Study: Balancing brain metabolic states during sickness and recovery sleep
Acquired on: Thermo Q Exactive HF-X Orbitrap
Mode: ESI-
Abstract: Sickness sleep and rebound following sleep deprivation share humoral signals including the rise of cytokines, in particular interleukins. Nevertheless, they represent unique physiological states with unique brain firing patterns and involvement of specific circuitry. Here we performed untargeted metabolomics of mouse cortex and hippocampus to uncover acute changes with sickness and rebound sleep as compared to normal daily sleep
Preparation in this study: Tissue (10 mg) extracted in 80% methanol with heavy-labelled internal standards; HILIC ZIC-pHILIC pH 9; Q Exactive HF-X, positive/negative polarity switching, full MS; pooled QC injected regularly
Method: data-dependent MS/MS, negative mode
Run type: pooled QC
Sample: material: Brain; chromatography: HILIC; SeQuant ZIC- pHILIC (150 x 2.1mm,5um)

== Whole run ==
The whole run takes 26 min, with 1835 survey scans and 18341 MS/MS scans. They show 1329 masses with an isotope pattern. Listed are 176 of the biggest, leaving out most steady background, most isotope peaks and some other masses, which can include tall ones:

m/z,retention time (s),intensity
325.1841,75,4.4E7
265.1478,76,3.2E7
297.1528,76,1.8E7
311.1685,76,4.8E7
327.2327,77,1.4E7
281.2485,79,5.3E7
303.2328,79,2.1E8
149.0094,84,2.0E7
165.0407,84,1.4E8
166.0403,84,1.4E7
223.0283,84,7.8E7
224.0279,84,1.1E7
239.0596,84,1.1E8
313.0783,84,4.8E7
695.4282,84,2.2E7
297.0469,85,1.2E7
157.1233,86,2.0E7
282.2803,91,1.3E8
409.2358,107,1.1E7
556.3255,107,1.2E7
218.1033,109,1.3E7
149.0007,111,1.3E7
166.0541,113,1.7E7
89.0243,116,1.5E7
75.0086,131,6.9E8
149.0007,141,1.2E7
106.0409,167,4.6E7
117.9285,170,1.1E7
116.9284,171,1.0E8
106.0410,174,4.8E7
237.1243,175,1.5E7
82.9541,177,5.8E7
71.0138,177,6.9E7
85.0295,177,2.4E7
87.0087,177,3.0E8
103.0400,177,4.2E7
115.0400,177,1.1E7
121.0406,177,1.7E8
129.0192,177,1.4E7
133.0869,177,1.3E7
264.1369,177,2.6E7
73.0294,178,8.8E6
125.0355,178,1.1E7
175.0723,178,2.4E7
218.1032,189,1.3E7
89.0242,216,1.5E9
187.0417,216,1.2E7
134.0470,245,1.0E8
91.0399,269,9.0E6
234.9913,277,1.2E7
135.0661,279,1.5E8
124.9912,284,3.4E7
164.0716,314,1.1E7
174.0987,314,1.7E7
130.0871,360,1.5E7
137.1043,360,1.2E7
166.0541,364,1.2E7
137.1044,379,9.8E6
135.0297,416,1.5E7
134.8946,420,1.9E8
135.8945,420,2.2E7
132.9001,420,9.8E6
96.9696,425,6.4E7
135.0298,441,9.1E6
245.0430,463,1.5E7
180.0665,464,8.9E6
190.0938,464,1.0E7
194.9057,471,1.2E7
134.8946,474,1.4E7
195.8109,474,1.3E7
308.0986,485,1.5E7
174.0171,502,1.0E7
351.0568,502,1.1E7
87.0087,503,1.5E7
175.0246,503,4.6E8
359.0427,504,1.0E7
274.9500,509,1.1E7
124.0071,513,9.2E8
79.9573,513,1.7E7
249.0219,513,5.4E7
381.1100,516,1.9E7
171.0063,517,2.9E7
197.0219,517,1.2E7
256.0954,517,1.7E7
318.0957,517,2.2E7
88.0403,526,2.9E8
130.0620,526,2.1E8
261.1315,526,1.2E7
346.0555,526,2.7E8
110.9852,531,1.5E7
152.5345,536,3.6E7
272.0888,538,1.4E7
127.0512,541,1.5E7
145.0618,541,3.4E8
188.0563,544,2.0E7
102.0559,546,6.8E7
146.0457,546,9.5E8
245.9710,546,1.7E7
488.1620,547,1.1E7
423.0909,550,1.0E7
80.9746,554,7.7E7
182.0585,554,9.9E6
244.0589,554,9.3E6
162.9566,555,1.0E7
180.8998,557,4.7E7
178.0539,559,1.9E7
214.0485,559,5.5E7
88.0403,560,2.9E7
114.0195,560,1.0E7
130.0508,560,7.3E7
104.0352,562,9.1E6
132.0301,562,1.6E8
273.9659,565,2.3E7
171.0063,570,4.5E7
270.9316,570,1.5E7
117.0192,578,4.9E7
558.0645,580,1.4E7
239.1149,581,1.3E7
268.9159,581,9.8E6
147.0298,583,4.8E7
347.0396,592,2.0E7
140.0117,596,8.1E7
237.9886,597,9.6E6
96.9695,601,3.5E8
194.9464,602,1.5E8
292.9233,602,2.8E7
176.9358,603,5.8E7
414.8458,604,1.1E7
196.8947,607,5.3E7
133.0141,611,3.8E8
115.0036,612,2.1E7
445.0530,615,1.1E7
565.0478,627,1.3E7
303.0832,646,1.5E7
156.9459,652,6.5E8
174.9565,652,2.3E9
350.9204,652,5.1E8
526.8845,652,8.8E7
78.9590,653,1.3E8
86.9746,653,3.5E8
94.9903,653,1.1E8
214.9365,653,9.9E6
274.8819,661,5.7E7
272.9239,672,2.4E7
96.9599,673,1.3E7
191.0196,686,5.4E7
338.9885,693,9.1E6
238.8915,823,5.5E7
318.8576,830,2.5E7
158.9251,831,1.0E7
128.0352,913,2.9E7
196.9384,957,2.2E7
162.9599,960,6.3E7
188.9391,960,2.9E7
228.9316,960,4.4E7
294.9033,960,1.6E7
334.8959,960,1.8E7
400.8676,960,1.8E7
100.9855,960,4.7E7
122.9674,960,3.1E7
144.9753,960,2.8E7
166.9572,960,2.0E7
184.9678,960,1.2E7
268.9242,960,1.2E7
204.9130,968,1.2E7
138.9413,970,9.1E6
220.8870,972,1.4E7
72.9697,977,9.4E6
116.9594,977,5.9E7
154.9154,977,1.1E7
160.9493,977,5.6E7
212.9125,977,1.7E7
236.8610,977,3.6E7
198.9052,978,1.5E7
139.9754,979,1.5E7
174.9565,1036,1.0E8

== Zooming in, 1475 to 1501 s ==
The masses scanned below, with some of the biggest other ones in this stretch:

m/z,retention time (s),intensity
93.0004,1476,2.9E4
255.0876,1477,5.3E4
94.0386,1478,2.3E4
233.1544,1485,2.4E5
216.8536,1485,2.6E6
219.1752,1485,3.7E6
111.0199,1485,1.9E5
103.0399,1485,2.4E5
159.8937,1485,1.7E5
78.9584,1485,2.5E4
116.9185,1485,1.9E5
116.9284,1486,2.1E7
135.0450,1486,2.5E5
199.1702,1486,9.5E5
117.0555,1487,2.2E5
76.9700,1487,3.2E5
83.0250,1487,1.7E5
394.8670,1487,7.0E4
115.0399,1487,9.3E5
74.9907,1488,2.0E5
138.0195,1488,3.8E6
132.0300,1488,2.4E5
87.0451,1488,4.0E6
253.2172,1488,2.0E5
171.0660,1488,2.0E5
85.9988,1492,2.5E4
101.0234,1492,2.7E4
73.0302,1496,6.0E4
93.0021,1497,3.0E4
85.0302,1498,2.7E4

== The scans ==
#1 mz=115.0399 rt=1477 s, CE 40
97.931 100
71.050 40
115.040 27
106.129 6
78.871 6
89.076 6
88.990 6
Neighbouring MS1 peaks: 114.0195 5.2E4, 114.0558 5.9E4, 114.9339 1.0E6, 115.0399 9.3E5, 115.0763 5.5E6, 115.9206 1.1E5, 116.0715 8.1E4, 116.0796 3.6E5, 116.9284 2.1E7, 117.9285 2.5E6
Likely formula C5H8O3 ([M-H]-, ion C5H7O3-). The spectrum may be mixed.

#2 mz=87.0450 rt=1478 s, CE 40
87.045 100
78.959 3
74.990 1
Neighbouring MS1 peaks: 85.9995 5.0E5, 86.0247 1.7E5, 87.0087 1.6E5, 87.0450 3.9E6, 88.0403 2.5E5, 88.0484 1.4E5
Composition C4H7O2-; not identified further. Another ion of the same compound would help confirm this.

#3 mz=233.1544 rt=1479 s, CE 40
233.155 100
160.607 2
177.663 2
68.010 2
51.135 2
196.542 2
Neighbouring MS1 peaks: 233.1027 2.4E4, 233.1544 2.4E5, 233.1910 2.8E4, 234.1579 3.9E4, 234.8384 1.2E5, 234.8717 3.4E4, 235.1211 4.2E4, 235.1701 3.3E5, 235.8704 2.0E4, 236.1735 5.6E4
Composition C15H21O2-; not identified further. A better scan would help confirm this.

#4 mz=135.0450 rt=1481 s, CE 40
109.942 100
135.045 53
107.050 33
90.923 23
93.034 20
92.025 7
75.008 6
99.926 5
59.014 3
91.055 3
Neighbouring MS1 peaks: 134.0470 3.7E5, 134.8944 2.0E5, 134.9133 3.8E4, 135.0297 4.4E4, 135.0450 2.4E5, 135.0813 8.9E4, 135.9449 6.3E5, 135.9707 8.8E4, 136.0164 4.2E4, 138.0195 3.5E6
Likely formula C8H8O2 ([M-H]-, ion C8H7O2-). The spectrum may be mixed.

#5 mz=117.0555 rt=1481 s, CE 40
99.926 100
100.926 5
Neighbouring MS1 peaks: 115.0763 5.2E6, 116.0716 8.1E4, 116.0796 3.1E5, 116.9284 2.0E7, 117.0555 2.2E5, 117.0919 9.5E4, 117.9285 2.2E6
Tentative composition C5H9O3-. Another ion of the same compound would help confirm this. The spectrum may be mixed.

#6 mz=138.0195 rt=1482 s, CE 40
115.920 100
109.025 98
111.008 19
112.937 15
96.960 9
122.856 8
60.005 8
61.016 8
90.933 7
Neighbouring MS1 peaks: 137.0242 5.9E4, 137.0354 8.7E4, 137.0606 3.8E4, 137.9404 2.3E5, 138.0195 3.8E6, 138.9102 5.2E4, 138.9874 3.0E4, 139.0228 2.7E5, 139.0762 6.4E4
Likely formula C6H5NO3 ([M-H]-, ion C6H4NO3-). Much of the strong signal is not assigned to this ion.

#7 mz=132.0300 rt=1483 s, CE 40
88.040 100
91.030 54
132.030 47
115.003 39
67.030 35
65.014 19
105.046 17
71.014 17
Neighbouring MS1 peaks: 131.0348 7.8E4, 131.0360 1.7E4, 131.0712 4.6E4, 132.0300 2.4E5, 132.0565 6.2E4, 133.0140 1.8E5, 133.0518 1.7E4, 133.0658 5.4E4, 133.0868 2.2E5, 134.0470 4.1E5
Tentative composition C4H6NO4-. The call may need more than this one scan.
Annotated peaks: m/z 71.014 C3H3O2- (CH3NO2 lost) | m/z 88.040 C3H6NO2- (CO2 lost) | m/z 115.003 C4H3O4- (NH3 lost) | m/z 132.030 precursor

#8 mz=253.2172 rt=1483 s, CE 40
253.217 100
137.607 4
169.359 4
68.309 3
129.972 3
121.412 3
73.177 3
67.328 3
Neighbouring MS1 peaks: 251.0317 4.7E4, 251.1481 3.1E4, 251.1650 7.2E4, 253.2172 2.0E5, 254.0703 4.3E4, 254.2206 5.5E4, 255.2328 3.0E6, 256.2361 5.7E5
Composition C16H29O2-; not identified further. A better scan would help confirm this.

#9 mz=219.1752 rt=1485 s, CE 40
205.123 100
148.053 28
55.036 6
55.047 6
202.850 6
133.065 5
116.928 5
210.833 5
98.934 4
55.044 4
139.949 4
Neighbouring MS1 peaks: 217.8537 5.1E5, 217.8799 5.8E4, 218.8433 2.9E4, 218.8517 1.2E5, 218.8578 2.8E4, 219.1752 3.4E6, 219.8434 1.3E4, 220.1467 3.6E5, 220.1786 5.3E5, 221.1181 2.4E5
Tentative composition C15H23O-. Much of the strong signal is not assigned to this ion.

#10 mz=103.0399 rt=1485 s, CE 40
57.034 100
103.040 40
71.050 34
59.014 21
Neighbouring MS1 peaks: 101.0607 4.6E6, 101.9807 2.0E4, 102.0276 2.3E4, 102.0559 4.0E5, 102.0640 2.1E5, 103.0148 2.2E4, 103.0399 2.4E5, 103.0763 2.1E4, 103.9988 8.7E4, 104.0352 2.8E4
Composition C4H7O3-; not identified further.
Annotated peaks: m/z 57.034 C3H5O- (CH2O2 lost) | m/z 59.014 C2H3O2- (C2H4O lost) | m/z 103.040 precursor

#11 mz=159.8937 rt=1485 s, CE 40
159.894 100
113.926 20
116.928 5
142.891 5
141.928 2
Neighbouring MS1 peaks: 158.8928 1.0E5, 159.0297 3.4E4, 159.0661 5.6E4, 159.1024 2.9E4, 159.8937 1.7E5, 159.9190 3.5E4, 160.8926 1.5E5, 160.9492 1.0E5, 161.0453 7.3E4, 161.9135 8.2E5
Likely inorganic or metal-containing ion.

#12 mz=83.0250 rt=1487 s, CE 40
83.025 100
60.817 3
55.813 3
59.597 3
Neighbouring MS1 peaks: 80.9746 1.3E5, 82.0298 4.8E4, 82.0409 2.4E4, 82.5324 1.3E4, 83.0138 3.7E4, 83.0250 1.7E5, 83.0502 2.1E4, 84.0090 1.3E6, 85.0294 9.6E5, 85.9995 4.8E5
Composition C3H3N2O-; not identified further. A better scan would help confirm this.

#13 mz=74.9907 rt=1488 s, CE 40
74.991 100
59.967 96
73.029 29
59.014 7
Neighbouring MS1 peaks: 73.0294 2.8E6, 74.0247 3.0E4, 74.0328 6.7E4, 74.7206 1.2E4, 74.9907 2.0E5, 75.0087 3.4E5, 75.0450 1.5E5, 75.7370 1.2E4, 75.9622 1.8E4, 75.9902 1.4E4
Likely formula C2H4OS ([M-H]-, ion C2H3OS-). The spectrum may be mixed.
Possible structures for C2H4OS [M-H]- (probability): Thioacetic acid, CC(=O)S (55%) | not listed (45%)

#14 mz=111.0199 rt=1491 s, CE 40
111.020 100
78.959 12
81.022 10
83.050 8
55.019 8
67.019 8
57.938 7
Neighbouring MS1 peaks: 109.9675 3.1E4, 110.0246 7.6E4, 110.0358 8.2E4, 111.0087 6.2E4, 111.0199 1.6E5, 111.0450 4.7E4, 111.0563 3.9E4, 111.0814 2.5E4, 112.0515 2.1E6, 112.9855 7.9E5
Likely formula C4H4N2O2 ([M-H]-, ion C4H3N2O2-). The spectrum may be mixed.

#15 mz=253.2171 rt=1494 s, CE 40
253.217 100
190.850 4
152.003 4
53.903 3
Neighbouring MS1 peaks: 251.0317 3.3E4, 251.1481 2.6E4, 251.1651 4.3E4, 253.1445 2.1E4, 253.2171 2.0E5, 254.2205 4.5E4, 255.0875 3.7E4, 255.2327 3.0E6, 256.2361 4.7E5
Composition C16H29O2-; not identified further.

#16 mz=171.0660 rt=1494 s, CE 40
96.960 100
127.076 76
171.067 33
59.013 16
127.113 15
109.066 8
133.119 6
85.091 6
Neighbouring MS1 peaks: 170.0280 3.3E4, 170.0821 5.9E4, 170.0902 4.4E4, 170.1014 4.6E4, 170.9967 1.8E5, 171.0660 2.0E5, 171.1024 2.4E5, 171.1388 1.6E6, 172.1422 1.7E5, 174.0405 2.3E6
Composition C8H11O4-; not identified further. The spectrum may be mixed.

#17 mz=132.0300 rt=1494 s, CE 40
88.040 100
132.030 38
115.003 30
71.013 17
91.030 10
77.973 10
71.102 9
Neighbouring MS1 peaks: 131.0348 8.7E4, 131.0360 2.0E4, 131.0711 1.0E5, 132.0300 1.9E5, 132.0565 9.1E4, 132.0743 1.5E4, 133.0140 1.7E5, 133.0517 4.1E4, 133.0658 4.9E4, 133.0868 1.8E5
Composition C4H6NO4-; not identified further. Likely class: Carboxylic acids and derivatives.
Annotated peaks: m/z 71.013 C3H3O2- (CH3NO2 lost) | m/z 88.040 C3H6NO2- (CO2 lost) | m/z 115.003 C4H3O4- (NH3 lost) | m/z 132.030 precursor

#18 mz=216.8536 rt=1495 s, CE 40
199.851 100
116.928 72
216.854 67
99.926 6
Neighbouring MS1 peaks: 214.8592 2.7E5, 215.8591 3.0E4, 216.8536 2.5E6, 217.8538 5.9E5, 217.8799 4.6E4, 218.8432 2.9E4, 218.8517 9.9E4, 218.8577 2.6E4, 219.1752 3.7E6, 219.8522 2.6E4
Likely inorganic or metal-containing ion.

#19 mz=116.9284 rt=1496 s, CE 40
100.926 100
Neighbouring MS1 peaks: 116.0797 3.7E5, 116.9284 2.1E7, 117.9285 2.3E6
Likely inorganic or metal-containing ion.

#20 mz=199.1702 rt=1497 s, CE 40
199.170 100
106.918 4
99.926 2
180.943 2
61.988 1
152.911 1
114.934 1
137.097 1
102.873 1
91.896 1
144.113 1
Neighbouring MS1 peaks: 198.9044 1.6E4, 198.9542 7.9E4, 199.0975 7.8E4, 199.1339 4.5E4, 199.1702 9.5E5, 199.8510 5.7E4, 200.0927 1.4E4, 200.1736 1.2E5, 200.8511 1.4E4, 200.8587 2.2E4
Composition C12H23O2-; not identified further.

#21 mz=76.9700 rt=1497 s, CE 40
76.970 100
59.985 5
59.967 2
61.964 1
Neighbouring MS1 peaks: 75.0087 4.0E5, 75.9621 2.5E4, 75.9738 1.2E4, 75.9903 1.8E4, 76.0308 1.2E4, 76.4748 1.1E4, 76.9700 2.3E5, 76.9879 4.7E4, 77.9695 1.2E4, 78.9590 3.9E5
Likely inorganic or metal-containing ion. A better scan would help confirm this.

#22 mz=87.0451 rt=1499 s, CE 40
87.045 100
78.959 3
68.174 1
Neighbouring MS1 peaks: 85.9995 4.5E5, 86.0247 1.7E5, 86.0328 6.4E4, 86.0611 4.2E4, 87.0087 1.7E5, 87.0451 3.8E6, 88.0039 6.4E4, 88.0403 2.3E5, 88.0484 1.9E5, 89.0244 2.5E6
Composition C4H7O2-; not identified further. Another ion of the same compound would help confirm this.

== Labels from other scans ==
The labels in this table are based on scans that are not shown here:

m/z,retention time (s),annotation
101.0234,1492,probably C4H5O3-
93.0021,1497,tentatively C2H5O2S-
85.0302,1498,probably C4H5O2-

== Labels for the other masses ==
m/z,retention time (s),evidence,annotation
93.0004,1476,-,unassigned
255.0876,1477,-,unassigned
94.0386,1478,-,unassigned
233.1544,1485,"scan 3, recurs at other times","probably C15H21O2- (perhaps background, or a peak's tail)"
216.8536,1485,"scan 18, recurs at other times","probably an inorganic or metal-containing ion (perhaps background, or a peak's tail)"
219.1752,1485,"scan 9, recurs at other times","tentatively C15H23O- (the spectrum may be mixed) (perhaps background, or a peak's tail)"
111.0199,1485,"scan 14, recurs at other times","probably C4H4N2O2 [M-H]- (the spectrum may be mixed) (perhaps background, or a peak's tail)"
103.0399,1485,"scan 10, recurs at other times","C4H7O3- (perhaps background, or a peak's tail)"
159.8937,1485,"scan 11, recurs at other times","probably an inorganic or metal-containing ion (perhaps background, or a peak's tail)"
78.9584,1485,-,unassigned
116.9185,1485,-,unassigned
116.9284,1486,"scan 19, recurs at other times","probably an inorganic or metal-containing ion (perhaps background, or a peak's tail)"
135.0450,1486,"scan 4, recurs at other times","probably C8H8O2 [M-H]- (the spectrum may be mixed) (perhaps background, or a peak's tail)"
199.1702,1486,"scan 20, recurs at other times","probably C12H23O2- (perhaps background, or a peak's tail)"
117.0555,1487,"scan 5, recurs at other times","tentatively C5H9O3- (the spectrum may be mixed) (perhaps background, or a peak's tail)"
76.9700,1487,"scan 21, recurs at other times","probably an inorganic or metal-containing ion (perhaps background, or a peak's tail)"
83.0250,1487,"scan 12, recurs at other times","probably C3H3N2O- (perhaps background, or a peak's tail)"
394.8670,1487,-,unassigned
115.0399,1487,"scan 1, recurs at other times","probably C5H8O3 [M-H]- (the spectrum may be mixed) (perhaps background, or a peak's tail)"
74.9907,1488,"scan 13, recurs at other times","probably C2H4OS [M-H]- (the spectrum may be mixed) (perhaps background, or a peak's tail)"
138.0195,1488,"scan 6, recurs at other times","probably C6H5NO3 [M-H]- (the spectrum may be mixed) (perhaps background, or a peak's tail)"
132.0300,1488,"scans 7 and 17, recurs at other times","tentatively C4H6NO4- (perhaps background, or a peak's tail)"
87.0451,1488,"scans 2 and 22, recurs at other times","probably C4H7O2- (perhaps background, or a peak's tail)"
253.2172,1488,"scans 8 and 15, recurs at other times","probably C16H29O2- (perhaps background, or a peak's tail)"
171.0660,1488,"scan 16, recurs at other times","probably C8H11O4- (the spectrum may be mixed) (perhaps background, or a peak's tail)"
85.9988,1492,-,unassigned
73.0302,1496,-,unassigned